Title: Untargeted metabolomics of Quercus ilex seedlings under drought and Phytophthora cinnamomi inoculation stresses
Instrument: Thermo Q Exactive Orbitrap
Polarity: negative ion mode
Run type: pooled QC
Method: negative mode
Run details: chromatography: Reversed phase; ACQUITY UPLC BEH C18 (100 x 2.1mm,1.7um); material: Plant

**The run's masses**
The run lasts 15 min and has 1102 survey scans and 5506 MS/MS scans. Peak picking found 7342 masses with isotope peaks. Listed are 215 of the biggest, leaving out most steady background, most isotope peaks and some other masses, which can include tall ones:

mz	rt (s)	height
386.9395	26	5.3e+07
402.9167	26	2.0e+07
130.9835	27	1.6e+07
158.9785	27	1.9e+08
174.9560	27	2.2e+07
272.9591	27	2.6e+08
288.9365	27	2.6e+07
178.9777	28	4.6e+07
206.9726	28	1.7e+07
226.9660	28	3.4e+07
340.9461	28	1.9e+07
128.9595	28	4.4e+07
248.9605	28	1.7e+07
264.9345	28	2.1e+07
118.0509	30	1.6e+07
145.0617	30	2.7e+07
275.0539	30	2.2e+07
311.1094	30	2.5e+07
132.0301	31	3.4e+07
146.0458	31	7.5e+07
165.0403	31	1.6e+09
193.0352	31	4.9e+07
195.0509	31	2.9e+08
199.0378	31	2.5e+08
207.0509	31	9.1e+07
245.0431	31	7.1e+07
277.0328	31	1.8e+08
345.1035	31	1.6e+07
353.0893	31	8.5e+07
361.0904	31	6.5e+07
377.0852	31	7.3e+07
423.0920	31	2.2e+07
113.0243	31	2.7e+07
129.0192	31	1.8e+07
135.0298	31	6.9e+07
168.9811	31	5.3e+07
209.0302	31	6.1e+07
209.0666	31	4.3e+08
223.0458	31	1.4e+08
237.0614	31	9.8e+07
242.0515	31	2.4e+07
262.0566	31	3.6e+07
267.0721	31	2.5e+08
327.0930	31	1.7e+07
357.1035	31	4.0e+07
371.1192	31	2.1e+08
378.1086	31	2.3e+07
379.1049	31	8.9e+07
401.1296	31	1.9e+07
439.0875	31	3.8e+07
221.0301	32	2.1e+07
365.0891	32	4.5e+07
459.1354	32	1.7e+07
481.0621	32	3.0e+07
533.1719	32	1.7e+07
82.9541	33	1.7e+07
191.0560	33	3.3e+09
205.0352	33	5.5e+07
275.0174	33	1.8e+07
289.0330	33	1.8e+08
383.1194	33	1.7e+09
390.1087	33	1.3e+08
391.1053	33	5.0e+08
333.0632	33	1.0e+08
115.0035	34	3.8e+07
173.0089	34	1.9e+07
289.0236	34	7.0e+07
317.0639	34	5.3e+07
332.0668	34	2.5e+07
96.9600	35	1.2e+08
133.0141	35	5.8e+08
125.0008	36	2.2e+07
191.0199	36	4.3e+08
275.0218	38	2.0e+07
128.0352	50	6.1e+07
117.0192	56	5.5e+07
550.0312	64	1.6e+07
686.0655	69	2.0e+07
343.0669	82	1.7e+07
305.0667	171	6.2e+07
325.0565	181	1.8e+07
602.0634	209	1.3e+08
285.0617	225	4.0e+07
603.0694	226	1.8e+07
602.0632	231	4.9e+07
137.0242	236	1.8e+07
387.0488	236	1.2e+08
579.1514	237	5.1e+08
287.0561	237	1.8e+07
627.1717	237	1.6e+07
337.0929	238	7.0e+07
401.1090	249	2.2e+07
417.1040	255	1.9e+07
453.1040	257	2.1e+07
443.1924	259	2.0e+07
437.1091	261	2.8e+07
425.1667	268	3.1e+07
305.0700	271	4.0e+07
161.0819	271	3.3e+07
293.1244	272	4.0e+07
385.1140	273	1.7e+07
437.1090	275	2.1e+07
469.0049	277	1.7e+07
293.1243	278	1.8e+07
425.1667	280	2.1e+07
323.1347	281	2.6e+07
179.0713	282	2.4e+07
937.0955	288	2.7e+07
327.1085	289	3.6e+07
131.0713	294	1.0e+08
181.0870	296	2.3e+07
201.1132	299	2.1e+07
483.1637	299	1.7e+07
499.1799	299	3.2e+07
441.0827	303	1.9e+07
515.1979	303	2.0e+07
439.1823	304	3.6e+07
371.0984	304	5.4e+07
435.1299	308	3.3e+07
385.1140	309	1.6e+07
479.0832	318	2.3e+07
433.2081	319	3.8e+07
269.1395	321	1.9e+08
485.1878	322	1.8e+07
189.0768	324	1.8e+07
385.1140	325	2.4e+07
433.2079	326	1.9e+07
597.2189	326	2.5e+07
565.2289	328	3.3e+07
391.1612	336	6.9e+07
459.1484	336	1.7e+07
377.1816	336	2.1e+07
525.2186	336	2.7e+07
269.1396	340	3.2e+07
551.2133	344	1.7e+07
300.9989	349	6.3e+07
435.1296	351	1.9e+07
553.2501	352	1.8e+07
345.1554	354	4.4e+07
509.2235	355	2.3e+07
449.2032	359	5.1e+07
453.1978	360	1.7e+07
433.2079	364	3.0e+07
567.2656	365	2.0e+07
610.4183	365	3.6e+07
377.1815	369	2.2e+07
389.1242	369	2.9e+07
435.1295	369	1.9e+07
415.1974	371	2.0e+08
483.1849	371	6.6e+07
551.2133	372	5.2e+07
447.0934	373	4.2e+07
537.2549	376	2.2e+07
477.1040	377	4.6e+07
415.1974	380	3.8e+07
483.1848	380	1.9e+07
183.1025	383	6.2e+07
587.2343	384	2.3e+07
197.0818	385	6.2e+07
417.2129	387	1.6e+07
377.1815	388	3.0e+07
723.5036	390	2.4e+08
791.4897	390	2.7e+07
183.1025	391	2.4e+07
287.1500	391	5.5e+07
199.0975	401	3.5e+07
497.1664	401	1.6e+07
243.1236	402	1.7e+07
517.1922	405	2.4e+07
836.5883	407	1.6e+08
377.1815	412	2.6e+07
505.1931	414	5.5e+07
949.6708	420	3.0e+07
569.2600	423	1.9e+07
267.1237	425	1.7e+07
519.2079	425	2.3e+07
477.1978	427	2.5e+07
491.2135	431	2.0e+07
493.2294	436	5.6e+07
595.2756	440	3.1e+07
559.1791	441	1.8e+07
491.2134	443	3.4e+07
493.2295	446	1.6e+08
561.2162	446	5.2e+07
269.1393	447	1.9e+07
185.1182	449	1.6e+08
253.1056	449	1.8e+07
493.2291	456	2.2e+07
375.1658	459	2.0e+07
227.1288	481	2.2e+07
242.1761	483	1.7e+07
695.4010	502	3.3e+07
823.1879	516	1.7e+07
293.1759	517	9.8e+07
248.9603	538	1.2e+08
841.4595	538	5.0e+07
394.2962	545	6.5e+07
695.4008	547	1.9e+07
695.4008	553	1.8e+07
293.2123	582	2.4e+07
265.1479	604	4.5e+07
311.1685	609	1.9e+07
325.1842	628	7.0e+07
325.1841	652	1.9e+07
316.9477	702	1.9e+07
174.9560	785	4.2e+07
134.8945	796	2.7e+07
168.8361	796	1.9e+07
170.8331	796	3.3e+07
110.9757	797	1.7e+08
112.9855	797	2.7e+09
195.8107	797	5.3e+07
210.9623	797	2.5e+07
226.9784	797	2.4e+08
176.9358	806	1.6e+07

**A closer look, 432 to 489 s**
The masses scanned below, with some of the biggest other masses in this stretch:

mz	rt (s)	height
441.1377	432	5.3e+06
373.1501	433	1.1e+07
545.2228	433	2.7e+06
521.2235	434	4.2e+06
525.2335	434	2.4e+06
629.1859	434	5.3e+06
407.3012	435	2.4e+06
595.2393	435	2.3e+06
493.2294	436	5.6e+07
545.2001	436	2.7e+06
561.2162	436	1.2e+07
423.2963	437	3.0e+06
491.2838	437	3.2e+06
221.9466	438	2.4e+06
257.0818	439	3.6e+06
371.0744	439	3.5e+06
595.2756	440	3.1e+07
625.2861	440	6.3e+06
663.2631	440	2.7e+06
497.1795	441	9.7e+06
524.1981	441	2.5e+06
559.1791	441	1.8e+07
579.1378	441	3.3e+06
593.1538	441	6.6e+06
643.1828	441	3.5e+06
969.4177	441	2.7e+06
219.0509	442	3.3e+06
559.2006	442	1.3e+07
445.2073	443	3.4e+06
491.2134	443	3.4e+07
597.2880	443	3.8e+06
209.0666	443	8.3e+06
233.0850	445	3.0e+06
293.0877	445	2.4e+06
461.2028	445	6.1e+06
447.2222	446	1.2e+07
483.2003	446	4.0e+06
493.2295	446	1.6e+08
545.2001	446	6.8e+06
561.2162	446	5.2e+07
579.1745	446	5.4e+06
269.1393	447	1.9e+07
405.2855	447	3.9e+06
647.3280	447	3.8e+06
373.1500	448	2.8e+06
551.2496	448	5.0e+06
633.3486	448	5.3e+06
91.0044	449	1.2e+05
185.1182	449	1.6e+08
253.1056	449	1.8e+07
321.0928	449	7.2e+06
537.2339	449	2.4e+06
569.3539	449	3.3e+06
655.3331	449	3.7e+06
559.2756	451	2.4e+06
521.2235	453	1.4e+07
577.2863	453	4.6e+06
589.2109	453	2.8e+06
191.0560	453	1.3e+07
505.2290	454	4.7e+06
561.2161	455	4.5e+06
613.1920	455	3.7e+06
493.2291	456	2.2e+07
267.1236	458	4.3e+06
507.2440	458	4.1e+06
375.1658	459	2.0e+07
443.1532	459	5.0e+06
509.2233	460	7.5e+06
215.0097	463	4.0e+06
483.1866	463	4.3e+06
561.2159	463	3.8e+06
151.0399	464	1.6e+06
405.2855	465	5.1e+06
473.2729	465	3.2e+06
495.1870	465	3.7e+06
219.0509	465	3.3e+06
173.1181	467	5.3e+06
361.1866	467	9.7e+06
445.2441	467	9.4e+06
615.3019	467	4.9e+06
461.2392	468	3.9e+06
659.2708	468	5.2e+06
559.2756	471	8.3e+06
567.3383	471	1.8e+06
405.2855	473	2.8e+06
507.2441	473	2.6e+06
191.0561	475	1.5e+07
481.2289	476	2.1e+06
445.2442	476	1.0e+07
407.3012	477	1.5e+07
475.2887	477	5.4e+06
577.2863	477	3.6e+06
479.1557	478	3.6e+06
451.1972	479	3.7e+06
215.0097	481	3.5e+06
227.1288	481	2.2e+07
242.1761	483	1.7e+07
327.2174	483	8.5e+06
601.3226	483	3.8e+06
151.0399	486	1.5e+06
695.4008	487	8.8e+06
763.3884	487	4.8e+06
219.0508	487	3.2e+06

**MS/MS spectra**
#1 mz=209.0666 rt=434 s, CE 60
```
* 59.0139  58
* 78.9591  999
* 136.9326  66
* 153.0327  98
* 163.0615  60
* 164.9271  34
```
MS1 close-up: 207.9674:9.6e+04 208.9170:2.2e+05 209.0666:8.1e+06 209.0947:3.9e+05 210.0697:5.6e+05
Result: Best ion formula, uncertain: C7H13O7-. Some main peaks are unassigned, so the spectrum may be mixed.

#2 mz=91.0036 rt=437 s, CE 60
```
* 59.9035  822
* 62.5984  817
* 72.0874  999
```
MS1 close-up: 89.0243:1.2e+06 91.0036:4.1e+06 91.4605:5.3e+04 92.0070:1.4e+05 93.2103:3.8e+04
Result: Best ion formula, uncertain: C2H3O4-. This scan alone may not settle the call.

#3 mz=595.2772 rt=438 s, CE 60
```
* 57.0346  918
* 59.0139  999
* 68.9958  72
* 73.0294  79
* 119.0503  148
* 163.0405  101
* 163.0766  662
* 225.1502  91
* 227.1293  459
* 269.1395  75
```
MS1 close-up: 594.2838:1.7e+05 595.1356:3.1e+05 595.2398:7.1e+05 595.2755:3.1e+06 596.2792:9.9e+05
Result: C30H43O12-; most likely C30H44O12 as [M-H]-. No structure assigned. (p = 0.84).
Fragment ions: 269.1395 = C14H21O5-; 227.1293 = C12H19O4-; 225.1502 = C13H21O3-; 163.0766 = C10H11O2-; 163.0405 = C9H7O3-; 119.0503 = C8H7O-; 73.0294 = C3H5O2-; 59.0139 = C2H3O2-; 57.0346 = C3H5O-

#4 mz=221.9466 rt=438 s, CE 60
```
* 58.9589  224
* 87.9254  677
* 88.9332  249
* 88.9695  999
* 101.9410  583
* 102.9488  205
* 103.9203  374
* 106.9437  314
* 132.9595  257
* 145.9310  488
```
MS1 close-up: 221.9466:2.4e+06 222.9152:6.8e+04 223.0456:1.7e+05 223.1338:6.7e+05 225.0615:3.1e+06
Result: Likely inorganic or metal-containing ion. (p = 0.80)

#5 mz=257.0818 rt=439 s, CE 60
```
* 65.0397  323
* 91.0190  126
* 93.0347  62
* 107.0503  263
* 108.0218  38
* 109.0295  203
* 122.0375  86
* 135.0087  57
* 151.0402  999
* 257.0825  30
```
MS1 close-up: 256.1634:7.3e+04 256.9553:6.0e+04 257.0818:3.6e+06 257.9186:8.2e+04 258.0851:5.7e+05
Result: Likely Davidigenin, O=C(CCc1ccc(O)cc1)c1ccc(O)cc1O (C15H14O4, [M-H]-). (p = 0.71). Likely class: Linear 1,3-diarylpropanoids.
Fragment ions: 257.0825 = precursor; 151.0402 = C8H7O3- (*CC(=O)c1ccc(O)cc1O); 109.0295 = C6H5O2- (*c1ccc(O)cc1O); 107.0503 = C7H7O- (*Cc1ccc(O)cc1); 93.0347 = C6H5O- (*c1ccc(O)cc1); 65.0397 = C5H5-
Ranked candidates for C15H14O4 [M-H]-: Davidigenin, O=C(CCc1ccc(O)cc1)c1ccc(O)cc1O: 71%; none of these: 29%

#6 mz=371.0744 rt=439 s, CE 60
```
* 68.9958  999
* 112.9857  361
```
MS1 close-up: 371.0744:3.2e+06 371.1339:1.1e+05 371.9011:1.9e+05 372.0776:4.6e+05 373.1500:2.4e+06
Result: Elutes with scan 5, and the two masses fit one molecule, C15H14O4, as [M-H]- there and [M+CF3COO]- here. [M+CF3COO]- of C15H14O4; best candidate, uncertain: Davidigenin, O=C(CCc1ccc(O)cc1)c1ccc(O)cc1O. (p = 0.66). Likely class: Linear 1,3-diarylpropanoids. Another ion of the same compound would help confirm this.
Fragment ions: 112.9857 = C2F3O2-; 68.9958 = CF3-

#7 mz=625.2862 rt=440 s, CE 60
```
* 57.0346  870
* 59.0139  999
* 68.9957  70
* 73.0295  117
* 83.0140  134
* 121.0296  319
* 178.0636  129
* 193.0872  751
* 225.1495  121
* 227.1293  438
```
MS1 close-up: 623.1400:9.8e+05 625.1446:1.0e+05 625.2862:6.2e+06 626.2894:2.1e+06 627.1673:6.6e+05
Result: Best ion formula, uncertain: C31H45O13-. (p = 0.81).
Fragment ions: 227.1293 = C12H19O4-; 225.1495 = C13H21O3-; 193.0872 = C11H13O3-; 178.0636 = C10H10O3-•; 121.0296 = C7H5O2-; 83.0140 = C4H3O2-; 73.0295 = C3H5O2-; 59.0139 = C2H3O2-; 57.0346 = C3H5O-

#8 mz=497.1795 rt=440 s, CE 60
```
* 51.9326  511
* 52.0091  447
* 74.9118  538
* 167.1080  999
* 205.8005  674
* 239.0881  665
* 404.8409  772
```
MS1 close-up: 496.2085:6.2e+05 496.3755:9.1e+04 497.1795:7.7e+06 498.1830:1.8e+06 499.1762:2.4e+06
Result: Ion formula C21H34ClO11-; adduct and structure open. Another ion of the same compound would help confirm this. Some main peaks are unassigned, so the spectrum may be mixed.

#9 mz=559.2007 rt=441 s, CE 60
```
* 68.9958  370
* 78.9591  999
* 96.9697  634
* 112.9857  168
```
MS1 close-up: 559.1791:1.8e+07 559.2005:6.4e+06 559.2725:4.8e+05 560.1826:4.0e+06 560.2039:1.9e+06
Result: Ion formula C23H36NaO14-; adduct and structure open. Another ion of the same compound would help confirm this. Some main peaks are unassigned, so the spectrum may be mixed. The spectrum may be mixed.

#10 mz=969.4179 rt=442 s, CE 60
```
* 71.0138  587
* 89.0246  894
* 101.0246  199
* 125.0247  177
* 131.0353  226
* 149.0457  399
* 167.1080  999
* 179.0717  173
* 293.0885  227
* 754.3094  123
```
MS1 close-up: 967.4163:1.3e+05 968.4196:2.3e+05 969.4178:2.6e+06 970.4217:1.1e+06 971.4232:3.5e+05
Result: Tentatively COC1CC(C2OC3CC(O)CC(OC4OC(CO)C(O)C(O)C4O)C3CC2OC2OC(COC(=O)C=CC3CCC(O)C(O)C3)C(O)C(O)C2OC2OC(CO)C(O)C(O)C2O)CCC1O or a related isomer (C43H70O24, [M-H]-). (p = 0.51).
Fragment ions: 293.0885 = C11H17O9-; 179.0717 = C10H11O3-; 167.1080 = C10H15O2-; 149.0457 = C5H9O5-; 131.0353 = C5H7O4-; 125.0247 = C6H5O3-; 101.0246 = C4H5O3-; 89.0246 = C3H5O3-; 71.0138 = C3H3O2-

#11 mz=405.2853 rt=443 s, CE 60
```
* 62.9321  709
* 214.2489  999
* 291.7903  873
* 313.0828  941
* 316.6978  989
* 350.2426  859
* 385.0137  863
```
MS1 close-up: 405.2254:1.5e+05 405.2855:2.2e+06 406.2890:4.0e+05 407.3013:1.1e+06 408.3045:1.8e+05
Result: Best ion formula, uncertain: C21H41O7-. This scan alone may not settle the call. Some main peaks are unassigned, so the spectrum may be mixed.

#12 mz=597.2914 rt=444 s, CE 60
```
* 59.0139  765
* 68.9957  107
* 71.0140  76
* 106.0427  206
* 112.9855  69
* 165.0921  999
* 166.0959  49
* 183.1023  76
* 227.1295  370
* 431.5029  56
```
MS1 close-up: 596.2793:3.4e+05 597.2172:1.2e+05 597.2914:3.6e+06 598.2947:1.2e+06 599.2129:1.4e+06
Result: By mass alone: 71.0140 C3H3O2-, 59.0139 C2H3O2-. No confident formula. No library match.

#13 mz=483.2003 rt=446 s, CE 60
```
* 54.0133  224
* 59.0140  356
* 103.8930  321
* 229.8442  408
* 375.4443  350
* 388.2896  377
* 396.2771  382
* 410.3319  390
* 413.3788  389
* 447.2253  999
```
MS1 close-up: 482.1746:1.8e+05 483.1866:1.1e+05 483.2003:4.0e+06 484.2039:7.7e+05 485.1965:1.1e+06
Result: Ion formula C21H36ClO10-; adduct and structure open. Another ion of the same compound would help confirm this. Some main peaks are unassigned, so the spectrum may be mixed.

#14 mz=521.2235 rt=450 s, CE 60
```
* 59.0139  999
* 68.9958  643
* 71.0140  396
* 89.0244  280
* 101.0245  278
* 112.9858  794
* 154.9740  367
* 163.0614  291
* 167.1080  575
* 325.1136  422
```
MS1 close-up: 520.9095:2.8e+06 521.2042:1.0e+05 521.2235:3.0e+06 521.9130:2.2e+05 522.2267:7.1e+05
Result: C23H37O13-; most likely C22H36O11 as [M+HCOO]-. No structure assigned. (p = 0.97).
Fragment ions: 325.1136 = C12H21O10-; 167.1080 = C10H15O2-; 163.0614 = C6H11O5-; 101.0245 = C4H5O3-; 89.0244 = C3H5O3-; 71.0140 = C3H3O2-; 59.0139 = C2H3O2-
Ranked candidates for C22H36O11 [M+HCOO]-: CC(C)=CCCC(C)=CC(=O)OC1OC(COC2OC(C)C(O)C(O)C2O)C(O)C(O)C1O: 23%; none of these: 77%

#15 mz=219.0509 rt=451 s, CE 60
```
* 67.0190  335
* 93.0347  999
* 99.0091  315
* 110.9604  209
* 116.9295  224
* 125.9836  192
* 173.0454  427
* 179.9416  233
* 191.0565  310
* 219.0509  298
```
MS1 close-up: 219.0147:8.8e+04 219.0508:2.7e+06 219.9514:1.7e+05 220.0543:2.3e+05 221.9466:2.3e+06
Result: Ion formula C8H11O7-; adduct and structure open. (p = 0.99).
Fragment ions: 219.0509 = precursor; 191.0565 = C7H11O6- (loss of CO); 173.0454 = C7H9O5- (loss of CH2O2); 99.0091 = C4H3O3-; 93.0347 = C6H5O-; 67.0190 = C4H3O-

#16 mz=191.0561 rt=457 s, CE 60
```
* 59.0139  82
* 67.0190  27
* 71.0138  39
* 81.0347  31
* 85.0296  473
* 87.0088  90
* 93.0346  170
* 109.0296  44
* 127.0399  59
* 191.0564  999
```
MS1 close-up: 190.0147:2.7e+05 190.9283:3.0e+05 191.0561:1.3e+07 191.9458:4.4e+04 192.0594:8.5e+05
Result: Neutral formula C7H12O6 ([M-H]-); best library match Quinic acid, SMILES O=C(O)C1(O)CC(O)C(O)C(O)C1. Regioisomers cannot be ruled out by MS2. Class: Organic oxygen compounds / Organooxygen compounds.
Fragment ions: 191.0564 = precursor; 127.0399 = C6H7O3- (loss of CH2O2 + H2O); 109.0296 = C6H5O2-; 93.0346 = C6H5O-; 87.0088 = C3H3O3-; 85.0296 = C4H5O2-; 81.0347 = C5H5O-; 71.0138 = C3H3O2-; 67.0190 = C4H3O-; 59.0139 = C2H3O2- acetate or sugar cross-ring ion

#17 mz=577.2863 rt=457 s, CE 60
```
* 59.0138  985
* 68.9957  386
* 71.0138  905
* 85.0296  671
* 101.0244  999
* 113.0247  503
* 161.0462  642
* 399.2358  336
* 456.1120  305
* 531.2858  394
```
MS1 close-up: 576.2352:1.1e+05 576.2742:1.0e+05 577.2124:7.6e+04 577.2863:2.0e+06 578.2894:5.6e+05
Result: Ion formula C27H45O13-; adduct and structure open. (p = 1.00).
Fragment ions: 161.0462 = C6H9O5-; 113.0247 = C5H5O3-; 101.0244 = C4H5O3-; 85.0296 = C4H5O2-; 71.0138 = C3H3O2-; 59.0138 = C2H3O2-

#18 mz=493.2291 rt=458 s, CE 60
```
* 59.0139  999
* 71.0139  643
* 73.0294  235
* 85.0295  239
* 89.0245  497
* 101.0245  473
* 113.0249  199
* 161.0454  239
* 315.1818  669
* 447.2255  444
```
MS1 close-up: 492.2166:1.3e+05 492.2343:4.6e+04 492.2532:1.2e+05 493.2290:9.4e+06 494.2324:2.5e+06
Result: Ion formula C22H37O12-; adduct and structure open. (p = 1.00). Likely class: Prenol lipids.
Fragment ions: 315.1818 = C16H27O6-; 161.0454 = C6H9O5-; 113.0249 = C5H5O3-; 101.0245 = C4H5O3-; 89.0245 = C3H5O3-; 85.0295 = C4H5O2-; 73.0294 = C3H5O2-; 71.0139 = C3H3O2-; 59.0139 = C2H3O2-

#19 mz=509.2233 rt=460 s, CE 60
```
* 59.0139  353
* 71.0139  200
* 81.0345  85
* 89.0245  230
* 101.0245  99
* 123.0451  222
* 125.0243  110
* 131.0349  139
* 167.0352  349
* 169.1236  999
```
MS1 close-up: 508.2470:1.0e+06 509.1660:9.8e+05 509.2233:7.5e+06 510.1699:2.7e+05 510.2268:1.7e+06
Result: Ion formula C22H37O13-; adduct and structure open. (p = 0.99).
Fragment ions: 169.1236 = C10H17O2-; 167.0352 = C8H7O4-; 131.0349 = C5H7O4-; 125.0243 = C6H5O3-; 123.0451 = C7H7O2-; 101.0245 = C4H5O3-; 89.0245 = C3H5O3-; 81.0345 = C5H5O-; 71.0139 = C3H3O2-; 59.0139 = C2H3O2-

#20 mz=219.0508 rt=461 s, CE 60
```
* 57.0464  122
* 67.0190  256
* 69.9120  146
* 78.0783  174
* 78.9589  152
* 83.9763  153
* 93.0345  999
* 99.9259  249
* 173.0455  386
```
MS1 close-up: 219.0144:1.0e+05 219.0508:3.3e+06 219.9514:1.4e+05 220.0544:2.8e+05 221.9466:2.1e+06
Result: Ion formula C8H11O7-; adduct and structure open. (p = 0.99). Likely class: Organooxygen compounds.
Fragment ions: 173.0455 = C7H9O5- (loss of CH2O2); 93.0345 = C6H5O-; 67.0190 = C4H3O-

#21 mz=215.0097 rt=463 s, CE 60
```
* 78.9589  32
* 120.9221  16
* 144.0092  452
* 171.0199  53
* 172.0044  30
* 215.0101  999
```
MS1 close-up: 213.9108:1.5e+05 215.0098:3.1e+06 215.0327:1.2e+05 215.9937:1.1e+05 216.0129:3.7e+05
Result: C10H3N2O4-; most likely C10H4N2O4 as [M-H]-. No structure assigned. (p = 0.99).
Ranked candidates for C10H4N2O4 [M-H]-: pyrrolo[3,4-f]isoindole-1,3,5,7-tetrone, O=c1[nH]c(=O)c2cc3c(=O)[nH]c(=O)c3cc12: 49%; pyrrolo[3,4-e]isoindole-1,3,6,8-tetrone, O=c1[nH]c(=O)c2c1ccc1c(=O)[nH]c(=O)c12: 11%; 3,5-diiminofuro[3,4-f][2]benzofuran-1,7-dione, N=c1oc(=O)c2cc3c(=O)oc(=N)c3cc12: 4%; none of these: 36%

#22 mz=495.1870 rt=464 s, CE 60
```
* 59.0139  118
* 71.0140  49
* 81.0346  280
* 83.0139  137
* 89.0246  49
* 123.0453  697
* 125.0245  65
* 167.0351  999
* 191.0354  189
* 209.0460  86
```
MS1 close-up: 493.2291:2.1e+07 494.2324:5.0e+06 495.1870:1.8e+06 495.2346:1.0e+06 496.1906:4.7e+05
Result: C24H31O11-; most likely C24H32O11 as [M-H]-. No structure assigned. (p = 0.99). Likely class: Saccharolipids.
Fragment ions: 209.0460 = C10H9O5-; 191.0354 = C10H7O4-; 167.0351 = C8H7O4-; 125.0245 = C6H5O3-; 123.0453 = C7H7O2-; 89.0246 = C3H5O3-; 83.0139 = C4H3O2-; 81.0346 = C5H5O-; 71.0140 = C3H3O2-; 59.0139 = C2H3O2-
Ranked candidates for C24H32O11 [M-H]-: CC(=O)c1c(O)cc(OC2OC(COC(=O)C3=CCC(C(C)(C)O)CC3)C(O)C(O)C2O)cc1O (in silico): 16%; none of these: 84%

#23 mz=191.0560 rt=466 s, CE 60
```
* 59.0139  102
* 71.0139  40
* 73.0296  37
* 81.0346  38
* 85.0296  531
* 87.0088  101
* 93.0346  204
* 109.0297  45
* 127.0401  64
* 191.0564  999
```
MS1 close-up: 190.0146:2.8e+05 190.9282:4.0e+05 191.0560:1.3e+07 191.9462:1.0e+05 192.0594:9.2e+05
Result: Putatively Quinic acid (C7H12O6, [M-H]-): O=C(O)C1(O)CC(O)C(O)C(O)C1 Regioisomers cannot be ruled out by MS2. Belongs to Organic oxygen compounds / Organooxygen compounds.
Fragment ions: 191.0564 = precursor; 127.0401 = C6H7O3- (loss of CH2O2 + H2O); 109.0297 = C6H5O2-; 93.0346 = C6H5O-; 87.0088 = C3H3O3-; 85.0296 = C4H5O2-; 81.0346 = C5H5O-; 73.0296 = C3H5O2-; 71.0139 = C3H3O2-; 59.0139 = C2H3O2- acetate or sugar cross-ring ion

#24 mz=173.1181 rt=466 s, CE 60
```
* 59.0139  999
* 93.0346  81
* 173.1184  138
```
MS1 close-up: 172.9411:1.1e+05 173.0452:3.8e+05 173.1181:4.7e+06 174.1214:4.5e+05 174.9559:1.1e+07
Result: Best ion formula, uncertain: C9H17O3-. (p = 0.73).
Fragment ions: 173.1184 = precursor; 93.0346 = C6H5O-; 59.0139 = C2H3O2-

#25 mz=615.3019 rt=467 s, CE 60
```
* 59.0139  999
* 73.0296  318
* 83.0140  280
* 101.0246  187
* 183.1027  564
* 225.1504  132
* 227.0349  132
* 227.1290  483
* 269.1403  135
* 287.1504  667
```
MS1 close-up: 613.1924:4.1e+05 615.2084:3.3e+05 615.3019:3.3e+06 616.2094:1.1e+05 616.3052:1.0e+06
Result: Best ion formula, uncertain: C30H47O13-. (p = 0.78).
Fragment ions: 287.1504 = C14H23O6-; 269.1403 = C14H21O5-; 227.1290 = C12H19O4-; 227.0349 = C13H7O4-; 225.1504 = C13H21O3-; 183.1027 = C10H15O3-; 101.0246 = C4H5O3-; 83.0140 = C4H3O2-; 73.0296 = C3H5O2-; 59.0139 = C2H3O2-

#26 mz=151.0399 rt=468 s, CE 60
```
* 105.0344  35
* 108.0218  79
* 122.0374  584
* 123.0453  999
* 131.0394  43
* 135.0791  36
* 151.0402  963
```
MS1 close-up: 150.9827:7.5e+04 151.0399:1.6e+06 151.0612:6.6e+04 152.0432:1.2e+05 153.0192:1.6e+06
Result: Ion formula C8H7O3-; adduct and structure open. (p = 1.00).
Fragment ions: 151.0402 = precursor; 123.0453 = C7H7O2- (loss of CO); 122.0374 = C7H6O2-•

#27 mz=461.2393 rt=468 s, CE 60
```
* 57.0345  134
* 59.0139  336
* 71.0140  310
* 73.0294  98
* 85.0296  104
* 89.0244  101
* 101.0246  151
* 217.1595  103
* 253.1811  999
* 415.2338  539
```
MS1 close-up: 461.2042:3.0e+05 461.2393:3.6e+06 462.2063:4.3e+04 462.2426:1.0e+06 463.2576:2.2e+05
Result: Level 3: related to the [M+HCOO]- ion of icariside B5, CC1=CC(=O)CC(C)(C)C1(O)CCC(C)OC1OC(CO)C(O)C(O)C1O, with +C2H4 (+28.0313 Da). Formula C21H36O8, [M+HCOO]-. The link is tentative.
Fragment ions: 415.2338 = C21H35O8- (loss of CH2O2); 253.1811 = C15H25O3-; 101.0246 = C4H5O3-; 89.0244 = C3H5O3-; 85.0296 = C4H5O2-; 73.0294 = C3H5O2-; 71.0140 = C3H3O2-; 59.0139 = C2H3O2-; 57.0345 = C3H5O-

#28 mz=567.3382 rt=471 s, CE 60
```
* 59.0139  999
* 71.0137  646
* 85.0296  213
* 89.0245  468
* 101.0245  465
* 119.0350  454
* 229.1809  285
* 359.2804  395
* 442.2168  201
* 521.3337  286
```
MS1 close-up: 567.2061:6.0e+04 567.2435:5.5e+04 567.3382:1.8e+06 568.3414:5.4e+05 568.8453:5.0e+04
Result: Ion formula C27H51O12-; adduct and structure open. (p = 1.00).
Fragment ions: 521.3337 = C26H49O10- (loss of CH2O2); 359.2804 = C20H39O5-; 229.1809 = C13H25O3-; 119.0350 = C4H7O4-; 101.0245 = C4H5O3-; 89.0245 = C3H5O3-; 85.0296 = C4H5O2-; 71.0137 = C3H3O2-; 59.0139 = C2H3O2-

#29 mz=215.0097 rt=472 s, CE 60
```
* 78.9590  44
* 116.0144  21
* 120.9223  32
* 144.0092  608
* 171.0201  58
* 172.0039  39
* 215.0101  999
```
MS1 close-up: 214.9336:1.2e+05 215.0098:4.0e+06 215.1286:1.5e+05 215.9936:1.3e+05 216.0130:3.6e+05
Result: C10H3N2O4-; most likely C10H4N2O4 as [M-H]-. No structure assigned. (p = 0.99).
Ranked candidates for C10H4N2O4 [M-H]-: pyrrolo[3,4-f]isoindole-1,3,5,7-tetrone, O=c1[nH]c(=O)c2cc3c(=O)[nH]c(=O)c3cc12: 49%; pyrrolo[3,4-e]isoindole-1,3,6,8-tetrone, O=c1[nH]c(=O)c2c1ccc1c(=O)[nH]c(=O)c12: 11%; 3,5-diiminofuro[3,4-f][2]benzofuran-1,7-dione, N=c1oc(=O)c2cc3c(=O)oc(=N)c3cc12: 4%; none of these: 36%

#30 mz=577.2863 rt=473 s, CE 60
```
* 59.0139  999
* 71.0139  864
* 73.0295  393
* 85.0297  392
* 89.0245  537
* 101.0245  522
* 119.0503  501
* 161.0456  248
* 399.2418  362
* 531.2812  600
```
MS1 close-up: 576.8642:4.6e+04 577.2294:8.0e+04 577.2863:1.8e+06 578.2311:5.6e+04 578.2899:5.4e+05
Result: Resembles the [M+HCOO]- spectrum of a known compound (CC12CCC(C(OC3OC(COC4OCC(O)(CO)C4O)C(O)C(O)C3O)C1)C(C)(C)O2, m/z 509.2240); the precursor differs by +C5H8. That gives C26H44O11 ([M+HCOO]-). The link is tentative.
Fragment ions: 531.2812 = C26H43O11- (loss of CH2O2); 161.0456 = C6H9O5-; 101.0245 = C4H5O3-; 89.0245 = C3H5O3-; 85.0297 = C4H5O2-; 73.0295 = C3H5O2-; 71.0139 = C3H3O2-; 59.0139 = C2H3O2-

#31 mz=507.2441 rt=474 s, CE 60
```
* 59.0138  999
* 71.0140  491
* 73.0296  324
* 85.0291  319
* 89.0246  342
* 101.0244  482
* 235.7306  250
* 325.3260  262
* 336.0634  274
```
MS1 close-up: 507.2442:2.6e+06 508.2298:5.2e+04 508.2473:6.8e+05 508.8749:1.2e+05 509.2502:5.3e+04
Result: Ion formula C23H39O12-; adduct and structure open. (p = 1.00).
Fragment ions: 101.0244 = C4H5O3-; 89.0246 = C3H5O3-; 85.0291 = C4H5O2-; 73.0296 = C3H5O2-; 71.0140 = C3H3O2-; 59.0138 = C2H3O2-

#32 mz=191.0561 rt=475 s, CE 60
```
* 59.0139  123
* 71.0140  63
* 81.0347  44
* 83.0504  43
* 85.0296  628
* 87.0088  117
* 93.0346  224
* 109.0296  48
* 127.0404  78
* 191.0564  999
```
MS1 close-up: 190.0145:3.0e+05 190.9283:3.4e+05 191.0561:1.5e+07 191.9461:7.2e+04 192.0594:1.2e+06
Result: Neutral formula C7H12O6 ([M-H]-); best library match Quinic acid, SMILES O=C(O)C1(O)CC(O)C(O)C(O)C1. Regioisomers cannot be ruled out by MS2. Belongs to Organic oxygen compounds > Organooxygen compounds.
Fragment ions: 191.0564 = precursor; 127.0404 = C6H7O3- (loss of CH2O2 + H2O); 109.0296 = C6H5O2-; 93.0346 = C6H5O-; 87.0088 = C3H3O3-; 85.0296 = C4H5O2-; 83.0504 = C5H7O-; 81.0347 = C5H5O-; 71.0140 = C3H3O2-; 59.0139 = C2H3O2- acetate or sugar cross-ring ion

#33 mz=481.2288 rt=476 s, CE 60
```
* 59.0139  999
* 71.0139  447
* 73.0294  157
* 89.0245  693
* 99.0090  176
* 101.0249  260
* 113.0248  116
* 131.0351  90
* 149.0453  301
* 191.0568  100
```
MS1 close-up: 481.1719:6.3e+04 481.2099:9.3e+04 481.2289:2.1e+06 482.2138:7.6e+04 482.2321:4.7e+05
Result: Ion formula C21H37O12-; adduct and structure open. (p = 1.00).
Fragment ions: 191.0568 = C7H11O6-; 149.0453 = C5H9O5-; 131.0351 = C5H7O4-; 113.0248 = C5H5O3-; 101.0249 = C4H5O3-; 99.0090 = C4H3O3-; 89.0245 = C3H5O3-; 73.0294 = C3H5O2-; 71.0139 = C3H3O2-; 59.0139 = C2H3O2-

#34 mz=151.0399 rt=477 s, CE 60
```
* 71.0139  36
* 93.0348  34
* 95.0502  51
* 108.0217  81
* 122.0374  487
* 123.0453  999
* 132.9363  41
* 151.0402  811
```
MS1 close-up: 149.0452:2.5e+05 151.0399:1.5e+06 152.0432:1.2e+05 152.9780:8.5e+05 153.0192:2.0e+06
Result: Ion formula C8H7O3-; adduct and structure open. (p = 1.00).
Fragment ions: 151.0402 = precursor; 123.0453 = C7H7O2- (loss of CO); 122.0374 = C7H6O2-•; 95.0502 = C6H7O- (loss of C2O2)

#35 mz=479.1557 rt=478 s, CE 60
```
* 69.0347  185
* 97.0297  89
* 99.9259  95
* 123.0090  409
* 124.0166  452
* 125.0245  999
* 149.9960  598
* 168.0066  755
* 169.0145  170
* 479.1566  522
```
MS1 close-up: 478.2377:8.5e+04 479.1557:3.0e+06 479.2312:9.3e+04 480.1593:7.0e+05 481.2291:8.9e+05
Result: C23H27O11-; most likely C23H28O11 as [M-H]-. No structure assigned. (p = 0.98).
Fragment ions: 479.1566 = precursor; 169.0145 = C7H5O5-; 168.0066 = C7H4O5-•; 125.0245 = C6H5O3-; 124.0166 = C6H4O3-•; 97.0297 = C5H5O2-; 69.0347 = C4H5O-

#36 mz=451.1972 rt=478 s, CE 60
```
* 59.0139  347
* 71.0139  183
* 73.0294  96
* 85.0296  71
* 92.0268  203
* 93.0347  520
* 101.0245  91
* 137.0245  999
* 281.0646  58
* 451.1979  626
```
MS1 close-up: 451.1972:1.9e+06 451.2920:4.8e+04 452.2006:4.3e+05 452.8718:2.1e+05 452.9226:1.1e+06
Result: C23H31O9-; most likely C23H32O9 as [M-H]-. No structure assigned. (p = 0.99).
Fragment ions: 451.1979 = precursor; 137.0245 = C7H5O3-; 101.0245 = C4H5O3-; 93.0347 = C6H5O-; 92.0268 = C6H4O-•; 85.0296 = C4H5O2-; 73.0294 = C3H5O2-; 71.0139 = C3H3O2-; 59.0139 = C2H3O2-

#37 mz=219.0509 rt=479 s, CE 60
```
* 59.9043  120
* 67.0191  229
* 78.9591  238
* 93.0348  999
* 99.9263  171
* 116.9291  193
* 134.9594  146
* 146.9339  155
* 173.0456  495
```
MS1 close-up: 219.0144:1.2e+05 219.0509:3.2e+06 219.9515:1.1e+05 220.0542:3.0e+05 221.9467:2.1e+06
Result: Ion formula C8H11O7-; adduct and structure open. (p = 0.99). Likely class: Organooxygen compounds.
Fragment ions: 173.0456 = C7H9O5- (loss of CH2O2); 93.0348 = C6H5O-; 67.0191 = C4H3O-

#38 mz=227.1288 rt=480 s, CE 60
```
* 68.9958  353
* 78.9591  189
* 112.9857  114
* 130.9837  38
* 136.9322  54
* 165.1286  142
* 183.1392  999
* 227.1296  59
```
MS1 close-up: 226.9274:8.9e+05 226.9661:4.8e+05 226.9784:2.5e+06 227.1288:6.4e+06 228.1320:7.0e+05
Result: Ion formula C12H19O4-; adduct and structure open. (p = 1.00). Likely class: Fatty Acyls. Possibly formed in the source.
Fragment ions: 227.1296 = precursor; 183.1392 = C11H19O2- (loss of CO2); 165.1286 = C11H17O- (loss of CH2O3)

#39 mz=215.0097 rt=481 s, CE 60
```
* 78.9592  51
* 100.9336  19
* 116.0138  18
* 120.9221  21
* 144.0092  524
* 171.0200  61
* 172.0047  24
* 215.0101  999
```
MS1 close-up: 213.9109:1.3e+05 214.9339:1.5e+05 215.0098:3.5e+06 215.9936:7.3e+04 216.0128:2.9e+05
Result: C10H3N2O4-; most likely C10H4N2O4 as [M-H]-. No structure assigned. (p = 0.99).
Ranked candidates for C10H4N2O4 [M-H]-: pyrrolo[3,4-f]isoindole-1,3,5,7-tetrone, O=c1[nH]c(=O)c2cc3c(=O)[nH]c(=O)c3cc12: 49%; pyrrolo[3,4-e]isoindole-1,3,6,8-tetrone, O=c1[nH]c(=O)c2c1ccc1c(=O)[nH]c(=O)c12: 11%; 3,5-diiminofuro[3,4-f][2]benzofuran-1,7-dione, N=c1oc(=O)c2cc3c(=O)oc(=N)c3cc12: 4%; none of these: 36%

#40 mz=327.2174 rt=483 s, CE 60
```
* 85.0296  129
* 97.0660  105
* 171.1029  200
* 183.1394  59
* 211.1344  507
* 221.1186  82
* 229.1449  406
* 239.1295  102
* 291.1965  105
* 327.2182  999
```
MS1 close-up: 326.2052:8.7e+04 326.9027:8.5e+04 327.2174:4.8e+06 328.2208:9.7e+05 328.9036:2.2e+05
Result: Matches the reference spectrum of FA 18:2;O3: C18H32O5, ion [M-H]-. The places of the oxygens and of any double bond are not determined. Class: fatty acid.
Fragment ions: 327.2182 = precursor; 291.1965 = C18H27O3- (loss of 2 H2O); 239.1295 = C13H19O4- (loss of C5H12O); 229.1449 = C12H21O4- (loss of C6H10O); 211.1344 = C12H19O3-; 183.1394 = C11H19O2-; 171.1029 = C9H15O3-; 97.0660 = C6H9O-; 85.0296 = C4H5O2-

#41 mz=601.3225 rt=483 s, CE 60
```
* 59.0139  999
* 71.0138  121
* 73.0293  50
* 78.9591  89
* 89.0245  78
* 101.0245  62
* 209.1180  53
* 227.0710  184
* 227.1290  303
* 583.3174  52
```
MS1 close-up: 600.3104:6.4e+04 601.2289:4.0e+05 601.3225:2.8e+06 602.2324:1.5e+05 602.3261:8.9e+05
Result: Ion formula C30H49O12-; adduct and structure open. (p = 0.97).
Fragment ions: 227.1290 = C12H19O4-; 227.0710 = C14H11O3-; 209.1180 = C12H17O3-; 101.0245 = C4H5O3-; 89.0245 = C3H5O3-; 73.0293 = C3H5O2-; 71.0138 = C3H3O2-; 59.0139 = C2H3O2-

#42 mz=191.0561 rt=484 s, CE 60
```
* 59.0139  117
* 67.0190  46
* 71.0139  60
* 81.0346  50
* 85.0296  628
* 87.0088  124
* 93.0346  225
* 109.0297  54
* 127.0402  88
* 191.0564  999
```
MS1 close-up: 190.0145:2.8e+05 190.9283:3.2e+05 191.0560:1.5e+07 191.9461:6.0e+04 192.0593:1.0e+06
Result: [M-H]- of Quinic acid (C7H12O6); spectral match. O=C(O)C1(O)CC(O)C(O)C(O)C1. (Organic oxygen compounds > Organooxygen compounds).
Fragment ions: 191.0564 = precursor; 127.0402 = C6H7O3- (loss of CH2O2 + H2O); 109.0297 = C6H5O2-; 93.0346 = C6H5O-; 87.0088 = C3H3O3-; 85.0296 = C4H5O2-; 81.0346 = C5H5O-; 71.0139 = C3H3O2-; 67.0190 = C4H3O-; 59.0139 = C2H3O2- acetate or sugar cross-ring ion

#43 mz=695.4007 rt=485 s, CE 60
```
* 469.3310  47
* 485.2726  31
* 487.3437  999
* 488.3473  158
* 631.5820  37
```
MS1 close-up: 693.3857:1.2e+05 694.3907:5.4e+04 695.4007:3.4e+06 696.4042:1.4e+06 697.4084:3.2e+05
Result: C37H59O12-; most likely C36H58O10 as [M+HCOO]-. No structure assigned. (p = 0.96).
Fragment ions: 487.3437 = C30H47O5-
Ranked candidates for C36H58O10 [M+HCOO]-: Pedunculoside, CC1CCC2(C(=O)OC3OC(CO)C(O)C(O)C3O)CCC3(C)C(=CCC4C5(C)CCC(O)C(C)(CO)C5CCC43C)C2C1(C)O: 19%; Rosamultin, CC1CCC2(C(=O)OC3OC(CO)C(O)C(O)C3O)CCC3(C)C(=CCC4C5(C)CC(O)C(O)C(C)(C)C5CCC43C)C2C1(C)O: 9%; none of these: 72%

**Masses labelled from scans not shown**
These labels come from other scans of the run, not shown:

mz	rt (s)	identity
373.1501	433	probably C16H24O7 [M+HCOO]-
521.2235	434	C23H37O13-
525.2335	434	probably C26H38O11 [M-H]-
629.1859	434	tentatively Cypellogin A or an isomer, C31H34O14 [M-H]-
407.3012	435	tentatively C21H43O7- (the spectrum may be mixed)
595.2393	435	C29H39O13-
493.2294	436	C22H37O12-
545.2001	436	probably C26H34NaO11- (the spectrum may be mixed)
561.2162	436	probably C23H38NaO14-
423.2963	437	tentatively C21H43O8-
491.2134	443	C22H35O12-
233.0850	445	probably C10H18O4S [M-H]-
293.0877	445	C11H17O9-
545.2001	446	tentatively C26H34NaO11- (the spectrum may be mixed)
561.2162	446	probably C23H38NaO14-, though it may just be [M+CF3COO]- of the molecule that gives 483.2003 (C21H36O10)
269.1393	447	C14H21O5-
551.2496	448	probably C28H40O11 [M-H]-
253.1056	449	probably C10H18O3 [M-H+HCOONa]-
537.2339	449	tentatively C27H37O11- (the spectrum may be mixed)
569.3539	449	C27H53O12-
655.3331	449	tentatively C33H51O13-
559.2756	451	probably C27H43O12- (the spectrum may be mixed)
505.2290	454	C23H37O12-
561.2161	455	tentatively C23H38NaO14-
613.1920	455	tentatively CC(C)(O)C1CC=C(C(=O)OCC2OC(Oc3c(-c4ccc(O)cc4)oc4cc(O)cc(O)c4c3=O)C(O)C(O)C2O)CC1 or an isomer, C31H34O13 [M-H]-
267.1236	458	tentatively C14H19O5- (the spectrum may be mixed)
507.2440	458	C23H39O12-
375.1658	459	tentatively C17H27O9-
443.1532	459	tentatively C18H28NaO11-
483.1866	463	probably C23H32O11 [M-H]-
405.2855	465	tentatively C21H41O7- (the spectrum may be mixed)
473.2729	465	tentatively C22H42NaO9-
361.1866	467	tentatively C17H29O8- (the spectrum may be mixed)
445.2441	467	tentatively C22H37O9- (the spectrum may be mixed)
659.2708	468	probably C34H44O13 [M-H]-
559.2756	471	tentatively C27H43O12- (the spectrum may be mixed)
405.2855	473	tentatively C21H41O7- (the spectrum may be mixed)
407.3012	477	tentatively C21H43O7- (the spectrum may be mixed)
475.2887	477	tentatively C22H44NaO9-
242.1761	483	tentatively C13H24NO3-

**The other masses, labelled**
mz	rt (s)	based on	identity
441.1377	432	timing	probably [M+HCOO+HCOONa]- of the molecule that gives 373.1501 (C16H24O7)
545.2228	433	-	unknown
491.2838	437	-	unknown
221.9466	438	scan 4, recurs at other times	probably an inorganic or metal-containing ion (perhaps background, or a peak's tail)
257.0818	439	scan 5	likely Davidigenin, C15H14O4 [M-H]-
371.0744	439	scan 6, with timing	probably [M+CF3COO]- of the molecule that gives 257.0818 (likely Davidigenin)
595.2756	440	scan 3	probably C30H44O12 [M-H]-
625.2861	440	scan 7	tentatively C31H45O13-
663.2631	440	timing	probably [M-H+HCOONa]- of the molecule that gives 595.2756 (C30H44O12)
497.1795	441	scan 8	probably C21H34ClO11- (the spectrum may be mixed)
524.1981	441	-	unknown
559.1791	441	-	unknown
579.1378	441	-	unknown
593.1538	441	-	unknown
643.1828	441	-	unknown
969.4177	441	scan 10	tentatively COC1CC(C2OC3CC(O)CC(OC4OC(CO)C(O)C(O)C4O)C3CC2OC2OC(COC(=O)C=CC3CCC(O)C(O)C3)C(O)C(O)C2OC2OC(CO)C(O)C(O)C2O)CCC1O or an isomer, C43H70O24 [M-H]-
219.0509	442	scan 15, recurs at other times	C8H11O7- (perhaps background, or a peak's tail)
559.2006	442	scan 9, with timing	probably [M+HCOO+HCOONa]- of the molecule that gives 491.2134 (C21H34O10)
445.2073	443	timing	probably [M-H]- of the molecule that gives 491.2134 (C21H34O10)
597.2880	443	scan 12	unknown
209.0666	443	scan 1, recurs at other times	tentatively C7H13O7- (the spectrum may be mixed) (perhaps background, or a peak's tail)
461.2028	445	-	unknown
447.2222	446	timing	probably [M-H]- of the molecule that gives 483.2003 (C21H36O10)
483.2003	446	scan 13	probably C21H36ClO10- (the spectrum may be mixed), which with 447.2222 and 493.2295 fits [M+Cl]- of C21H36O10
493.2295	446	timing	probably [M+HCOO]- of the molecule that gives 483.2003 (C21H36O10)
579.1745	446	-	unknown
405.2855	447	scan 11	tentatively C21H41O7- (the spectrum may be mixed)
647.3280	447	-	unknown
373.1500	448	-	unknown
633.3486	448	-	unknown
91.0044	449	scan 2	tentatively C2H3O4-
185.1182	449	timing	probably [M-H]- of the molecule that gives 253.1056 (C10H18O3)
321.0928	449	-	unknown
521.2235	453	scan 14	probably C22H36O11 [M+HCOO]-
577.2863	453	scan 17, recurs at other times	C27H45O13- (perhaps background, or a peak's tail)
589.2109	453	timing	probably [M+HCOO+HCOONa]- of the molecule that gives 521.2235 (C22H36O11)
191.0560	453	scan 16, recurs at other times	putatively Quinic acid, C7H12O6 [M-H]- (perhaps background, or a peak's tail)
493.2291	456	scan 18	C22H37O12-
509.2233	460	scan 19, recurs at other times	C22H37O13- (perhaps background, or a peak's tail)
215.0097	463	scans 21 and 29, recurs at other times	probably C10H4N2O4 [M-H]- (perhaps background, or a peak's tail)
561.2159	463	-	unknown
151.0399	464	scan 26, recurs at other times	C8H7O3- (perhaps background, or a peak's tail)
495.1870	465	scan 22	probably C24H32O11 [M-H]-
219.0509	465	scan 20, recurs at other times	C8H11O7- (perhaps background, or a peak's tail)
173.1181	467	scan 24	tentatively C9H17O3-
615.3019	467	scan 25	tentatively C30H47O13-
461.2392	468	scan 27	probably C21H36O8 [M+HCOO]-
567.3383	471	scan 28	C27H51O12-
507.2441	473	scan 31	C23H39O12-
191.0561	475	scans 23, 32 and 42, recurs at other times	putatively Quinic acid, C7H12O6 [M-H]- (perhaps background, or a peak's tail)
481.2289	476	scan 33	C21H37O12-
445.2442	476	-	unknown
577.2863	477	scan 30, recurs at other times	probably C26H44O11 [M+HCOO]- (perhaps background, or a peak's tail)
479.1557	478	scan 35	probably C23H28O11 [M-H]-
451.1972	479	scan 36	probably C23H32O9 [M-H]-
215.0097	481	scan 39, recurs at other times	probably C10H4N2O4 [M-H]- (perhaps background, or a peak's tail)
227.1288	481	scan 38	C12H19O4-
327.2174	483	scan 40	putatively FA 18:2;O3, C18H32O5 [M-H]-
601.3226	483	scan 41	C30H49O12-
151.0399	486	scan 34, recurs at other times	C8H7O3- (perhaps background, or a peak's tail)
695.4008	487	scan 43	probably C36H58O10 [M+HCOO]-
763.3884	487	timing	probably [M+HCOO+HCOONa]- of the molecule that gives 695.4008 (C36H58O10)
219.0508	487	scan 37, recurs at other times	C8H11O7- (perhaps background, or a peak's tail)

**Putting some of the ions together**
- At 433 s, 2 masses probably come from one molecule, C16H24O7: 373.1501 [M+HCOO]- and 441.1377 [M+HCOO+HCOONa]-.
- At 439 s, 2 masses probably come from one molecule, likely Davidigenin (C15H14O4): 257.0818 [M-H]- and 371.0744 [M+CF3COO]-.
- At 440 s, 2 masses probably come from one molecule, C30H44O12: 595.2756 [M-H]- and 663.2631 [M-H+HCOONa]-.
- At 443 s, 3 masses probably come from one molecule, C21H34O10: 491.2134 [M+HCOO]-, 445.2073 [M-H]- and 559.2006 [M+HCOO+HCOONa]-.
- At 446 s, 3 masses probably come from one molecule, C21H36O10: 483.2003 [M+Cl]-, 447.2222 [M-H]- and 493.2295 [M+HCOO]-.
- At 449 s, 2 masses probably come from one molecule, C10H18O3: 253.1056 [M-H+HCOONa]- and 185.1182 [M-H]-.
- At 453 s, 2 masses probably come from one molecule, C22H36O11: 521.2235 [M+HCOO]- and 589.2109 [M+HCOO+HCOONa]-.
- At 487 s, 2 masses probably come from one molecule, C36H58O10: 695.4008 [M+HCOO]- and 763.3884 [M+HCOO+HCOONa]-.